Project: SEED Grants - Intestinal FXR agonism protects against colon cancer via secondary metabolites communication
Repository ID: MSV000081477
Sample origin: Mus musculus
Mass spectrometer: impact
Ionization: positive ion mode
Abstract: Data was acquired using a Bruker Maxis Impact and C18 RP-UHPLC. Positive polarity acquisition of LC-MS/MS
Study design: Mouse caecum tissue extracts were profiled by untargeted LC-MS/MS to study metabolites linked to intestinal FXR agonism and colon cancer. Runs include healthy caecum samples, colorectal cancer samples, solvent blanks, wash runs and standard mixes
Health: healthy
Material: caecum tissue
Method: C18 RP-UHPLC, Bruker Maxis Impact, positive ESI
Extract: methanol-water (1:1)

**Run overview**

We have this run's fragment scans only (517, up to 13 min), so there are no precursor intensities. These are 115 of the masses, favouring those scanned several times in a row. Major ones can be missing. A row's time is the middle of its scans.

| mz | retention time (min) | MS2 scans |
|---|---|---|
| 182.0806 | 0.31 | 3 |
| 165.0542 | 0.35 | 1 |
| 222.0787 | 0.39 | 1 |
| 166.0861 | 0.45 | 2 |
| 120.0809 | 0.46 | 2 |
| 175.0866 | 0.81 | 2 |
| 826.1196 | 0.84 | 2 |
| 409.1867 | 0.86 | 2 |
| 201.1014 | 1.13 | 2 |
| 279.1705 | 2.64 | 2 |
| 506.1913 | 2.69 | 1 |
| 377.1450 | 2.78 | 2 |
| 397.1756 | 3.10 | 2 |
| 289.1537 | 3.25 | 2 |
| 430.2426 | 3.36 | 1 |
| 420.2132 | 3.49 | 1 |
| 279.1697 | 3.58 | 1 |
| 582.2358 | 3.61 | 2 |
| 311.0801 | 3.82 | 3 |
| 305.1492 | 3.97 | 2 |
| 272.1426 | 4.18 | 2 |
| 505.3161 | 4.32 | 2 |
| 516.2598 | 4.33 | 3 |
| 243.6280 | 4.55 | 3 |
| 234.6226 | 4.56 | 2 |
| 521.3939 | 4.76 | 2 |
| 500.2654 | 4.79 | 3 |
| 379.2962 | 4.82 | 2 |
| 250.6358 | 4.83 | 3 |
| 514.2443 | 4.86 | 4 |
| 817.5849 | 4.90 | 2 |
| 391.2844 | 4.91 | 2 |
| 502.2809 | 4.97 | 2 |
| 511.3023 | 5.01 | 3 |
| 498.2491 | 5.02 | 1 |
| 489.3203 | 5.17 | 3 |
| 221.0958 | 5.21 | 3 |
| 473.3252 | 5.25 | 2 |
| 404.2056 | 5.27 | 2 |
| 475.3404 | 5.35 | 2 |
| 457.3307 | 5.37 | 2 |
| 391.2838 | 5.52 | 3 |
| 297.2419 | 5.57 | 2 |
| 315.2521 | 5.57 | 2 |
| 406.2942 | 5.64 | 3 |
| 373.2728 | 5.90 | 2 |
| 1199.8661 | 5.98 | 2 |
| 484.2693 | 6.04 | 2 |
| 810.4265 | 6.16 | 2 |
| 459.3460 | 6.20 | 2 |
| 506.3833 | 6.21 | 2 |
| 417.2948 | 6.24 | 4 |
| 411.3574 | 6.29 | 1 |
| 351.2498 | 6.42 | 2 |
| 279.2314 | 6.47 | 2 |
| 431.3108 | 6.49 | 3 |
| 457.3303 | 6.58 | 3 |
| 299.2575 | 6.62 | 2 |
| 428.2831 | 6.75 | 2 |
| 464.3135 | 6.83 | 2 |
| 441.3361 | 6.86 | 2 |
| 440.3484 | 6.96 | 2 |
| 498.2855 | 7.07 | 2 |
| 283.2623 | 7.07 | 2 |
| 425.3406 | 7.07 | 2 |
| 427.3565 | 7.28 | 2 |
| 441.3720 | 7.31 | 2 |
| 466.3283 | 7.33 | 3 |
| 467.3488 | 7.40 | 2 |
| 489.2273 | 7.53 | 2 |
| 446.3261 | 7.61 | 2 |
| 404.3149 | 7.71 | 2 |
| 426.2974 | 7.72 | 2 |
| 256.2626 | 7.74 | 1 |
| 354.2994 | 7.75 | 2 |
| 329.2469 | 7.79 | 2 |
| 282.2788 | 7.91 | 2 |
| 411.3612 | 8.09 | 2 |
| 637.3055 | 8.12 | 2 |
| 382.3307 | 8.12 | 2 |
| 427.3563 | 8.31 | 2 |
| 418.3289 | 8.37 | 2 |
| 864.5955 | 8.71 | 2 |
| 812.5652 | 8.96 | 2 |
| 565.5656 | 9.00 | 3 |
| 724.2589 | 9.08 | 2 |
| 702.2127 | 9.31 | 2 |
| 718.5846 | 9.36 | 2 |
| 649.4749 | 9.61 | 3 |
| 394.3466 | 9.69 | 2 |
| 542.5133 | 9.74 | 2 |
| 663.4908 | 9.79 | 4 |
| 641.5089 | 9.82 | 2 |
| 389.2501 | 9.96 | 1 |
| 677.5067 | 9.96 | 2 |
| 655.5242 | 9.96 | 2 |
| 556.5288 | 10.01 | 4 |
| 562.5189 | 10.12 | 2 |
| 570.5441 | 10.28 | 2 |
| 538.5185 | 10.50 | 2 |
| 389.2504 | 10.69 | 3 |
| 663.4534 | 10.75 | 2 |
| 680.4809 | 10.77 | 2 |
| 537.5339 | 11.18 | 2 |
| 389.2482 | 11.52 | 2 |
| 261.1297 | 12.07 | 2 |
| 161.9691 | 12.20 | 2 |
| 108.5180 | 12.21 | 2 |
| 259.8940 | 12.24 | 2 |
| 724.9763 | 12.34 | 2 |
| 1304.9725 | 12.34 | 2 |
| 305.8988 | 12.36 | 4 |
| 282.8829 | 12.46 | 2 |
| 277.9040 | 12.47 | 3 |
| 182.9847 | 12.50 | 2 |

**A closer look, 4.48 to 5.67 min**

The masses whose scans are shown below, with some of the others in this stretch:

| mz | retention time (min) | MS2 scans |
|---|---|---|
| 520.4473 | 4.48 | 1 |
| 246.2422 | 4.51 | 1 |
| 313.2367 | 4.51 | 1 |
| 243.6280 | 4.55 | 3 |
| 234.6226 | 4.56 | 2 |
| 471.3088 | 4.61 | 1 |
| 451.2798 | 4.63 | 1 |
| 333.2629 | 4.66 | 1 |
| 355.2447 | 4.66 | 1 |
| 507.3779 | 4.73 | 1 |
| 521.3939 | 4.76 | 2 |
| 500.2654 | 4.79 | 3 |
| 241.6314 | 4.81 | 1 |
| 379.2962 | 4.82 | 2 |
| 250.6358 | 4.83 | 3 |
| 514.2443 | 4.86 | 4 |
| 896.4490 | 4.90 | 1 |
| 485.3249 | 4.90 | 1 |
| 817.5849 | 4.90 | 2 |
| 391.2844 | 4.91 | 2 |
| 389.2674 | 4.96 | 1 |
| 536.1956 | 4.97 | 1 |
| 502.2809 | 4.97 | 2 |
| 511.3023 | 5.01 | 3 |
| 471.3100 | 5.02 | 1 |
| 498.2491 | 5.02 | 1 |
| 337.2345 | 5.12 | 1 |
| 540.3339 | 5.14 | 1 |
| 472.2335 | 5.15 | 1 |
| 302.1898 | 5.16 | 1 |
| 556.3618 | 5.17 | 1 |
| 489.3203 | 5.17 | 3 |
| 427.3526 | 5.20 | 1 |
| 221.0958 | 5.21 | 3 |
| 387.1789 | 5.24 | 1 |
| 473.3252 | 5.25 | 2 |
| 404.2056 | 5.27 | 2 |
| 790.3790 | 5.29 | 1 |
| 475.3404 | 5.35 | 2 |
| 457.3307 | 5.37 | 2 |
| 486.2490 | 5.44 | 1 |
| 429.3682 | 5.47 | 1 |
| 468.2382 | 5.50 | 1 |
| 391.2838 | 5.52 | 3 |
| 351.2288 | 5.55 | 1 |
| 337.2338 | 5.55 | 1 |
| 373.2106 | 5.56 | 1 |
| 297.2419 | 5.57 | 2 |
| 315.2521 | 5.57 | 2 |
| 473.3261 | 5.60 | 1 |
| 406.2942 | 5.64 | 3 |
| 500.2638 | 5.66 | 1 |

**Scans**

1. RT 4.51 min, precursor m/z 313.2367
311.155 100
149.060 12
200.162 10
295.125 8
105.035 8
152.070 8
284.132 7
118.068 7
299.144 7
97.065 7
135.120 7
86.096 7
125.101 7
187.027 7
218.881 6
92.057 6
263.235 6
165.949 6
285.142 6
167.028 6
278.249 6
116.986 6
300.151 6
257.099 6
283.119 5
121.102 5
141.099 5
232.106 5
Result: Composition C18H33O4+; not identified further. A better scan would help confirm this. Much of the strong signal is not assigned to this ion.

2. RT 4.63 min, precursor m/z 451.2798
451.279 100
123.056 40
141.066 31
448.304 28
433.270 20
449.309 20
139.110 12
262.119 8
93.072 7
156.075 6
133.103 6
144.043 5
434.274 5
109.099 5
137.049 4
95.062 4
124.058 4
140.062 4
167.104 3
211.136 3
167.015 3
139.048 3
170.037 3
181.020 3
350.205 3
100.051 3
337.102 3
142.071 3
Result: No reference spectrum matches. No confident formula. Precursor loses H2O to 433.270. By mass alone: 141.066 C6H9N2O2+.

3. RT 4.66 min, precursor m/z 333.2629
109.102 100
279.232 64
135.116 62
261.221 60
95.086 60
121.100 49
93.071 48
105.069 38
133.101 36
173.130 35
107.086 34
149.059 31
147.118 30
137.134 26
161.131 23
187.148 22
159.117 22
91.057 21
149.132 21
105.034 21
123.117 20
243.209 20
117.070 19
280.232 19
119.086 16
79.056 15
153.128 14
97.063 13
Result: C18H37O5+; most likely C18H36O5 as [M+H]+. No structure assigned. Estimated probability 0.94. Class: Fatty Acyls.
Peak formulas, by exact mass: 279.232 C18H31O2+ (loss of 3 H2O); 261.221 C18H29O+; 243.209 C18H27+; 161.131 C12H17+; 159.117 C12H15+; 153.128 C10H17O+; 149.132 C11H17+; 135.116 C10H15+; 133.101 C10H13+; 123.117 C9H15+; 121.100 C9H13+; 117.070 C9H9+; 105.069 C8H9+; 105.034 C7H5O+; 95.086 C7H11+

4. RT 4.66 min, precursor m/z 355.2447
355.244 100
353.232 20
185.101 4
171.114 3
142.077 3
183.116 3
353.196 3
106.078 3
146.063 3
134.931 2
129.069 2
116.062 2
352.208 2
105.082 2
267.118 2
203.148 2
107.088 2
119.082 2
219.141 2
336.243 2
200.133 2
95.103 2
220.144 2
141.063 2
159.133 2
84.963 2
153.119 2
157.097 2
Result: Elutes with scan 3, and the two masses fit one molecule, C18H36O5, as [M+H]+ there and [M+Na]+ here. The ion is then C18H36NaO5+.

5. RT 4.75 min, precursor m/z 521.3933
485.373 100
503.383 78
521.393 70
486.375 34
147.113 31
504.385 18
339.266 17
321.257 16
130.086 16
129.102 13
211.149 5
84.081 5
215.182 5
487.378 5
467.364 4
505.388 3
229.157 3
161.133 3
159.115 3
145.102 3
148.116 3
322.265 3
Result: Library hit: Lys-DCA; C30H52N2O5; [M+H]+; CC(CCC(=O)NC(CCCCN)C(=O)O)C1CCC2C3CCC4CC(O)CCC4(C)C3CC(O)C12C. Alternative with the same formula: Lys-CDCA (CC(CCC(=O)NC(CCCCN)C(=O)O)C1CCC2C3C(O)CC4CC(O)CCC4(C)C3CCC12C).
Peak formulas, by exact mass: 521.393 C30H53N2O5+ (precursor); 503.383 C30H51N2O4+ (loss of H2O); 485.373 C30H49N2O3+ (loss of 2 H2O); 467.364 C30H47N2O2+ (loss of 3 H2O); 211.149 C16H19+; 147.113 C6H15N2O2+; 130.086 C6H12NO2+; 129.102 C6H13N2O+; 84.081 C5H10N+

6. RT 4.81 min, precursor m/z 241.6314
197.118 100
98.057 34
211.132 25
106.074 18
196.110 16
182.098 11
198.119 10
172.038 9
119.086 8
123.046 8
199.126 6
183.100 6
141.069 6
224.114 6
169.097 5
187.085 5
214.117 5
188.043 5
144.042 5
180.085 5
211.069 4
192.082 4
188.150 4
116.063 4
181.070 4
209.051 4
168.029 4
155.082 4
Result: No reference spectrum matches. No confident formula.

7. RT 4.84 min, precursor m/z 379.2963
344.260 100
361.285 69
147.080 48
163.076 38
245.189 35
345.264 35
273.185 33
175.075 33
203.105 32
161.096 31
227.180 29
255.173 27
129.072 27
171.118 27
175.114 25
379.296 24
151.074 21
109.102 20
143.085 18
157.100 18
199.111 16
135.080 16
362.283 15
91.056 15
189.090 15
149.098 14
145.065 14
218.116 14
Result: Ion formula probably C22H39N2O3+.

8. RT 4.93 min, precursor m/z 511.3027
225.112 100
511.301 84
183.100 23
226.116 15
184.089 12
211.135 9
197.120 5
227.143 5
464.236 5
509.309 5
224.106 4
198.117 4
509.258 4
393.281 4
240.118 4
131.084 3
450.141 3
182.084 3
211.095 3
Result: Ion formula probably C29H44NaO6+. Estimated probability 0.60.
Peak formulas, by exact mass: 511.301 C29H44NaO6+ (precursor); 227.143 C16H19O+; 225.112 C12H17O4+; 184.089 C13H12O+•; 183.100 C10H15O3+

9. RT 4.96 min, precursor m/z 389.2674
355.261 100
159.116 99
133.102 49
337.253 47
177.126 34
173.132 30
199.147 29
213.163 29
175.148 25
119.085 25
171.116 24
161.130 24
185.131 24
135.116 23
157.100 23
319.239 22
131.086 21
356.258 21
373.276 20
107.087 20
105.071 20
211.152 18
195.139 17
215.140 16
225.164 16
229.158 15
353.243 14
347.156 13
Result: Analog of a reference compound (CC(CCC(=O)O)C1CCC2C3C(O)CC4CC(=O)CCC4(C)C3CCC12C); mass difference -2.0157, -H2. Likely C24H36O4, observed as [M+H]+. Reads as two fewer hydrogens (one more ring or double bond). The scaffold is a hypothesis.
Peak formulas, by exact mass: 225.164 C17H21+; 213.163 C16H21+; 195.139 C12H19O2+; 185.131 C14H17+; 177.126 C12H17O+; 175.148 C13H19+; 173.132 C13H17+; 171.116 C13H15+; 159.116 C12H15+; 157.100 C12H13+; 135.116 C10H15+; 133.102 C10H13+; 131.086 C10H11+; 119.085 C9H11+

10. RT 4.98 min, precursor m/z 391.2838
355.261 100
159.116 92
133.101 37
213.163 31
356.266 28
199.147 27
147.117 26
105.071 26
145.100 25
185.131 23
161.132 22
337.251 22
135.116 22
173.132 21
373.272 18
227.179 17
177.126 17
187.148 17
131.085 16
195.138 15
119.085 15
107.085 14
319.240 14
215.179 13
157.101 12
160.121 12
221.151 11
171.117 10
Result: Composition C24H39O4+; not identified further. Estimated probability 1.00. Class: Steroids and steroid derivatives.
Peak formulas, by exact mass: 373.272 C24H37O3+ (loss of H2O); 355.261 C24H35O2+ (loss of 2 H2O); 337.251 C24H33O+ (loss of 3 H2O); 227.179 C17H23+; 215.179 C16H23+; 213.163 C16H21+; 199.147 C15H19+; 195.138 C12H19O2+; 187.148 C14H19+; 177.126 C12H17O+; 173.132 C13H17+; 171.117 C13H15+; 161.132 C12H17+; 159.116 C12H15+; 157.101 C12H13+; 147.117 C11H15+; 145.100 C11H13+; 133.101 C10H13+; 131.085 C10H11+; 119.085 C9H11+; 107.085 C8H11+

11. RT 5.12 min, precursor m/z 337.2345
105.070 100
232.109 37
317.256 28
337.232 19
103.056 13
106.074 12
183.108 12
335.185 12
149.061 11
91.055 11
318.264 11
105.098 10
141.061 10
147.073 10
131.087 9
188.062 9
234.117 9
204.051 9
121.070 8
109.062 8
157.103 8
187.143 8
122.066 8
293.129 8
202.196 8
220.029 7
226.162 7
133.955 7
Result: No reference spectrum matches. No confident formula. By mass alone: 105.070 C8H9+, 91.055 C7H7+.

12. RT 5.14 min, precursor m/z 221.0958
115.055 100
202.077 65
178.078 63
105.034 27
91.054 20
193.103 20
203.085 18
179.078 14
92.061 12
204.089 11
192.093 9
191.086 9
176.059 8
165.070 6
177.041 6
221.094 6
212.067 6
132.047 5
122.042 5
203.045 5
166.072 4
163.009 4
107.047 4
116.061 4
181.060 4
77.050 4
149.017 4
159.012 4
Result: Ion formula probably C16H13O+. This spectrum alone may not be enough to confirm it. Estimated probability 0.76.
Peak formulas, by exact mass: 221.094 C16H13O+ (precursor); 203.085 C16H11+ (loss of H2O); 202.077 C16H10+•; 165.070 C13H9+ (loss of C3H4O); 115.055 C9H7+; 105.034 C7H5O+; 92.061 C7H8+•; 91.054 C7H7+
Structure candidates for C16H12O [M+H]+, most likely first: 2,5-diphenylfuran, c1ccc(-c2ccc(-c3ccccc3)o2)cc1 (10%); 2-benzylidene-3H-inden-1-one, O=C1C(=Cc2ccccc2)Cc2ccccc21 (7%); 2,4-diphenylfuran, c1ccc(-c2coc(-c3ccccc3)c2)cc1 (4%); other (79%)

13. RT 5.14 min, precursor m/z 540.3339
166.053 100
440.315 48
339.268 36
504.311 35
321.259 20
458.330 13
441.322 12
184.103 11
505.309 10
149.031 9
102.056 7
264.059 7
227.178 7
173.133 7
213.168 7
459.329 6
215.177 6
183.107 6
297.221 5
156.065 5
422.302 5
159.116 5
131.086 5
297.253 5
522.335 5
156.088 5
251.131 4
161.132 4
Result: C29H50NO6S+; most likely C29H49NO6S as [M+H]+. No structure assigned. Estimated probability 0.95. Class: Steroids and steroid derivatives.
Peak formulas, by exact mass: 458.330 C25H48NO4S+ (loss of C4H2O2); 441.322 C28H43NO3+•; 440.315 C28H42NO3+; 339.268 C24H35O+; 321.259 C21H37S+; 297.221 C21H29O+; 251.131 C11H23O4S+; 227.178 C17H23+; 173.133 C13H17+; 166.053 C5H12NO3S+; 161.132 C12H17+; 159.116 C12H15+; 156.065 C7H10NO3+
Structure candidates for C29H49NO6S [M+H]+, most likely first: CC(CCC(=O)NC(CCS(C)=O)C(=O)O)C1CCC2C3CCC4CC(O)CCC4(C)C3CC(O)C12C (in silico) (19%); other (81%)

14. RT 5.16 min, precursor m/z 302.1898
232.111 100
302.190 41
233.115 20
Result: Ion formula probably C22H24N+. A better scan would help confirm this. Estimated probability 0.76.
Peak formulas, by exact mass: 302.190 C22H24N+ (precursor); 232.111 C17H14N+ (loss of C5H10)

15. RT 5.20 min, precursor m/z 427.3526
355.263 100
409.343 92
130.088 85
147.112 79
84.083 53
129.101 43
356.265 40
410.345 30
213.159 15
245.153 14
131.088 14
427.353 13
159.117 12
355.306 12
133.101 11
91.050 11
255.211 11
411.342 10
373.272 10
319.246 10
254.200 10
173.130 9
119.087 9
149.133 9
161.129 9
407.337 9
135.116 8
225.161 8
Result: Ion formula probably C24H47N2O4+.

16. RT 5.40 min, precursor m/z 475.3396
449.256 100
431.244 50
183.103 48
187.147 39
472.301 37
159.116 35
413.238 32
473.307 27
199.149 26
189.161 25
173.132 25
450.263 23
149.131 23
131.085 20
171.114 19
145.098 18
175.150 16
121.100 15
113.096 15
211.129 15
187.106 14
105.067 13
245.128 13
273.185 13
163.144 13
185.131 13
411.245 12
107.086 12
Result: Composition C29H47O5+; not identified further. A better scan would help confirm this. Much of the strong signal is not assigned to this ion.

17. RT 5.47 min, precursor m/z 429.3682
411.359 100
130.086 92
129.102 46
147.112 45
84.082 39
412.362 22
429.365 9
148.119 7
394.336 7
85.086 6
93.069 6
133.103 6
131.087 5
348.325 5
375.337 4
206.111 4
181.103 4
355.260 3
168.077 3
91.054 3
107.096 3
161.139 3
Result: [M+H]+ of C24H48N2O4; a weak lead is 6-amino-2-(12-hydroxyoctadecanoylamino)hexanoic acid, CCCCCCC(O)CCCCCCCCCCC(=O)NC(CCCCN)C(=O)O or something close to it. Estimated probability 0.52. Class: Carboxylic acids and derivatives.
Peak formulas, by exact mass: 429.365 C24H49N2O4+ (precursor); 411.359 C24H47N2O3+ (loss of H2O); 375.337 C24H43N2O+ (loss of 3 H2O); 348.325 C23H42NO+; 147.112 C6H15N2O2+; 130.086 C6H12NO2+; 129.102 C6H13N2O+
Structure candidates for C24H48N2O4 [M+H]+, most likely first: 6-amino-2-(12-hydroxyoctadecanoylamino)hexanoic acid, CCCCCCC(O)CCCCCCCCCCC(=O)NC(CCCCN)C(=O)O (25%); CCCCCCC(O)CCCCCCCCCCC(=O)NCCCCC(N)C(=O)O (in silico) (3%); other (72%)

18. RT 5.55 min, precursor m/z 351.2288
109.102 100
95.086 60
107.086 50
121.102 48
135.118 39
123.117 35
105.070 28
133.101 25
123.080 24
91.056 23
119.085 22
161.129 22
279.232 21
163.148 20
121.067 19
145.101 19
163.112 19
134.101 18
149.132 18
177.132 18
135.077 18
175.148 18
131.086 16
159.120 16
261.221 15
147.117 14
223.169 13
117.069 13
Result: Ion formula probably C22H32NaO2+. Estimated probability 0.66.
Peak formulas, by exact mass: 279.232 C18H31O2+ (loss of C4HNa); 261.221 C18H29O+ (loss of C4H3NaO); 223.169 C14H23O2+; 175.148 C13H19+; 163.148 C12H19+; 163.112 C11H15O+; 149.132 C11H17+; 147.117 C11H15+; 145.101 C11H13+; 135.077 C7H12NaO+; 133.101 C10H13+; 131.086 C10H11+; 123.117 C9H15+; 123.080 C8H11O+; 121.102 C9H13+; 119.085 C9H11+; 117.069 C9H9+; 109.102 C8H13+; 107.086 C8H11+; 105.070 C8H9+

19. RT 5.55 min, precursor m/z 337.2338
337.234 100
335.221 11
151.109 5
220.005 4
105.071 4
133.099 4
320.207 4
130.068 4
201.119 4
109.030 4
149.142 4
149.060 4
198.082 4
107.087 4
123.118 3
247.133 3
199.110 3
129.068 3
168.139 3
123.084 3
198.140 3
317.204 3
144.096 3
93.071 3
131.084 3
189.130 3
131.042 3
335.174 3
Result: Ion formula probably C18H34NaO4+. A better scan would help confirm this.

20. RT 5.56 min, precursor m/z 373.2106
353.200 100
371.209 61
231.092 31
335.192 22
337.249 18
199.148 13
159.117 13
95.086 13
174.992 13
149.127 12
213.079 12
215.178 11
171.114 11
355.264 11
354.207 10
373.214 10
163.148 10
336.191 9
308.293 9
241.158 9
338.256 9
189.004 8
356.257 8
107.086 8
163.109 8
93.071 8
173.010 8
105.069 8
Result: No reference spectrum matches. No confident formula. By mass alone: 163.148 C12H19+, 159.117 C12H15+, 107.086 C8H11+.

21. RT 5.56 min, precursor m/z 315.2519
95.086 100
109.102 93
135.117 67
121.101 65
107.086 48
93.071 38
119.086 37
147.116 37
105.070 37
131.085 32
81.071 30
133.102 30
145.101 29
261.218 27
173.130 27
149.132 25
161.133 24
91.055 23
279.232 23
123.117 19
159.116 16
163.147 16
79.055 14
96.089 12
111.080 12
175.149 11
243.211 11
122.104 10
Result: C18H35O4+; most likely C18H34O4 as [M+H]+. No structure assigned. Estimated probability 0.89.
Peak formulas, by exact mass: 279.232 C18H31O2+ (loss of 2 H2O); 243.211 C18H27+; 163.147 C12H19+; 161.133 C12H17+; 149.132 C11H17+; 147.116 C11H15+; 145.101 C11H13+; 135.117 C10H15+; 131.085 C10H11+; 123.117 C9H15+; 121.101 C9H13+; 119.086 C9H11+; 111.080 C7H11O+; 109.102 C8H13+; 107.086 C8H11+; 105.070 C8H9+
Structure candidates for C18H34O4 [M+H]+, most likely first: 18-hydroxy-(9,10)-epoxy-octadecanoate, O=C(O)CCCCCCCC1OC1CCCCCCCCO (11%); other (89%)

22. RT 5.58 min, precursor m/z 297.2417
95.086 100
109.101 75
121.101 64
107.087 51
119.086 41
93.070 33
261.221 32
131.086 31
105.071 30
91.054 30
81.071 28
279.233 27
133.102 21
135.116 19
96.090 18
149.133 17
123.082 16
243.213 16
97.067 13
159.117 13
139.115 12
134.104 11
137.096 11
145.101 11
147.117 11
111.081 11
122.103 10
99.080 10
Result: Elutes with scan 21, and together they fit one molecule, C18H34O4, as [M+H]+ there and [M+H-H2O]+ here. So this ion is probably C18H33O3+.
Peak formulas, by exact mass: 261.221 C18H29O+ (loss of 2 H2O); 159.117 C12H15+; 147.117 C11H15+; 145.101 C11H13+; 137.096 C9H13O+; 135.116 C10H15+; 131.086 C10H11+; 121.101 C9H13+; 119.086 C9H11+; 111.081 C7H11O+; 109.101 C8H13+; 105.071 C8H9+; 99.080 C6H11O+; 95.086 C7H11+; 93.070 C7H9+; 91.054 C7H7+; 81.071 C6H9+

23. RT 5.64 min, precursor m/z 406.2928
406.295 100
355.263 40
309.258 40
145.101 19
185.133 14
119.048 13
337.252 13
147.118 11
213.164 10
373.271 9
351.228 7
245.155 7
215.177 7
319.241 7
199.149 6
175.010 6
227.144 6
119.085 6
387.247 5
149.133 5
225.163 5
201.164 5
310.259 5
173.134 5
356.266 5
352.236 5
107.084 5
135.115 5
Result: Ion formula probably C24H40NO4+.

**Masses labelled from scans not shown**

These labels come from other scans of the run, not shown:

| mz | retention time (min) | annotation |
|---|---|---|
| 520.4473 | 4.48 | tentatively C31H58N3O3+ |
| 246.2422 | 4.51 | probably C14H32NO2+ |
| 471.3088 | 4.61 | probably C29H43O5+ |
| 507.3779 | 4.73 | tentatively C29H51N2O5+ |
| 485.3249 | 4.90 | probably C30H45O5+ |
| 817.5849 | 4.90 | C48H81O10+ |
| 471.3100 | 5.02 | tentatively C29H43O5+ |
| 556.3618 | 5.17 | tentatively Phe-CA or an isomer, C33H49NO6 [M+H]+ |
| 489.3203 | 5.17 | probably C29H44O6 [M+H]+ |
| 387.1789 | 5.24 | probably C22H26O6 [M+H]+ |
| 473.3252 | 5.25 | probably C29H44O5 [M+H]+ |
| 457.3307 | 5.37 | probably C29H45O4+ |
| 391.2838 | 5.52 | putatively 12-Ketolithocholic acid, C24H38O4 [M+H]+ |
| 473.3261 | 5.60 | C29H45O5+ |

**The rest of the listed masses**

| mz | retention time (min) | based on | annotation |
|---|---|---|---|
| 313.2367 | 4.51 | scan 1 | probably C18H33O4+ (the spectrum may be mixed) |
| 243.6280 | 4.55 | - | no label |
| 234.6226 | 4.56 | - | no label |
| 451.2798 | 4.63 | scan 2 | no label |
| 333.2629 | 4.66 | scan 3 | probably C18H36O5 [M+H]+ |
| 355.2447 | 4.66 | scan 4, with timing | probably [M+Na]+ of the molecule that gives 333.2629 (C18H36O5) |
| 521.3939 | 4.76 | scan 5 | putatively Lys-DCA or an isomer, C30H52N2O5 [M+H]+ |
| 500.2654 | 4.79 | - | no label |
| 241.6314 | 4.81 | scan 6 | no label |
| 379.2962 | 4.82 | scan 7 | tentatively C22H39N2O3+ |
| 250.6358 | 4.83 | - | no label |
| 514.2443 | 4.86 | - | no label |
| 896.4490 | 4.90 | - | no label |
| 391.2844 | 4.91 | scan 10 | C24H39O4+ |
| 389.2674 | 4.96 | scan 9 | probably C24H36O4 [M+H]+ |
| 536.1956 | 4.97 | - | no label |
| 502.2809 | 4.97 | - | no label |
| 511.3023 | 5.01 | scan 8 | tentatively C29H44NaO6+ |
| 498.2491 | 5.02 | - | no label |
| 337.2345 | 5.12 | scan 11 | no label |
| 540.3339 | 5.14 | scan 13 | probably C29H49NO6S [M+H]+ |
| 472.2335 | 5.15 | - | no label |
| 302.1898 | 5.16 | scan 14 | tentatively C22H24N+ |
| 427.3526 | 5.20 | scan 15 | tentatively C24H47N2O4+ |
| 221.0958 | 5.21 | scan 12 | tentatively C16H13O+ |
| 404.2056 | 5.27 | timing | probably [M+NH4]+ of the molecule that gives 387.1789 (C22H26O6) |
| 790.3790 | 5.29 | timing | probably [2M+NH4]+ of the molecule that gives 387.1789 (C22H26O6) |
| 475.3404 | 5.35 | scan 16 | probably C29H47O5+ (the spectrum may be mixed) |
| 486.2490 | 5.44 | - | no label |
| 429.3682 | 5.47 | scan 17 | tentatively 6-amino-2-(12-hydroxyoctadecanoylamino)hexanoic acid or an isomer, C24H48N2O4 [M+H]+ |
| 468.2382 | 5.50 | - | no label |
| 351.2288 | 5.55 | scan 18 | tentatively C22H32NaO2+ |
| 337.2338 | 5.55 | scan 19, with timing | probably [M+Na]+ of the molecule that gives 315.2521 (C18H34O4) |
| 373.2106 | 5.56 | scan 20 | no label |
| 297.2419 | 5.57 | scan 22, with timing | probably [M+H-H2O]+ of the molecule that gives 315.2521 (C18H34O4) |
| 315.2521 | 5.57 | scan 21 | probably C18H34O4 [M+H]+ |
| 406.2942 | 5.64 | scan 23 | tentatively C24H40NO4+ |
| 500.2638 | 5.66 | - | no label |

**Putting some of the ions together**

- At 4.66 min, 2 masses probably come from one molecule, C18H36O5: 333.2629 [M+H]+ and 355.2447 [M+Na]+.
- At 5.24 min, 3 masses probably come from one molecule, C22H26O6: 387.1789 [M+H]+, 404.2056 [M+NH4]+ and 790.3790 [2M+NH4]+.
- At 5.57 min, 3 masses probably come from one molecule, C18H34O4: 315.2521 [M+H]+, 337.2338 [M+Na]+ and 297.2419 [M+H-H2O]+.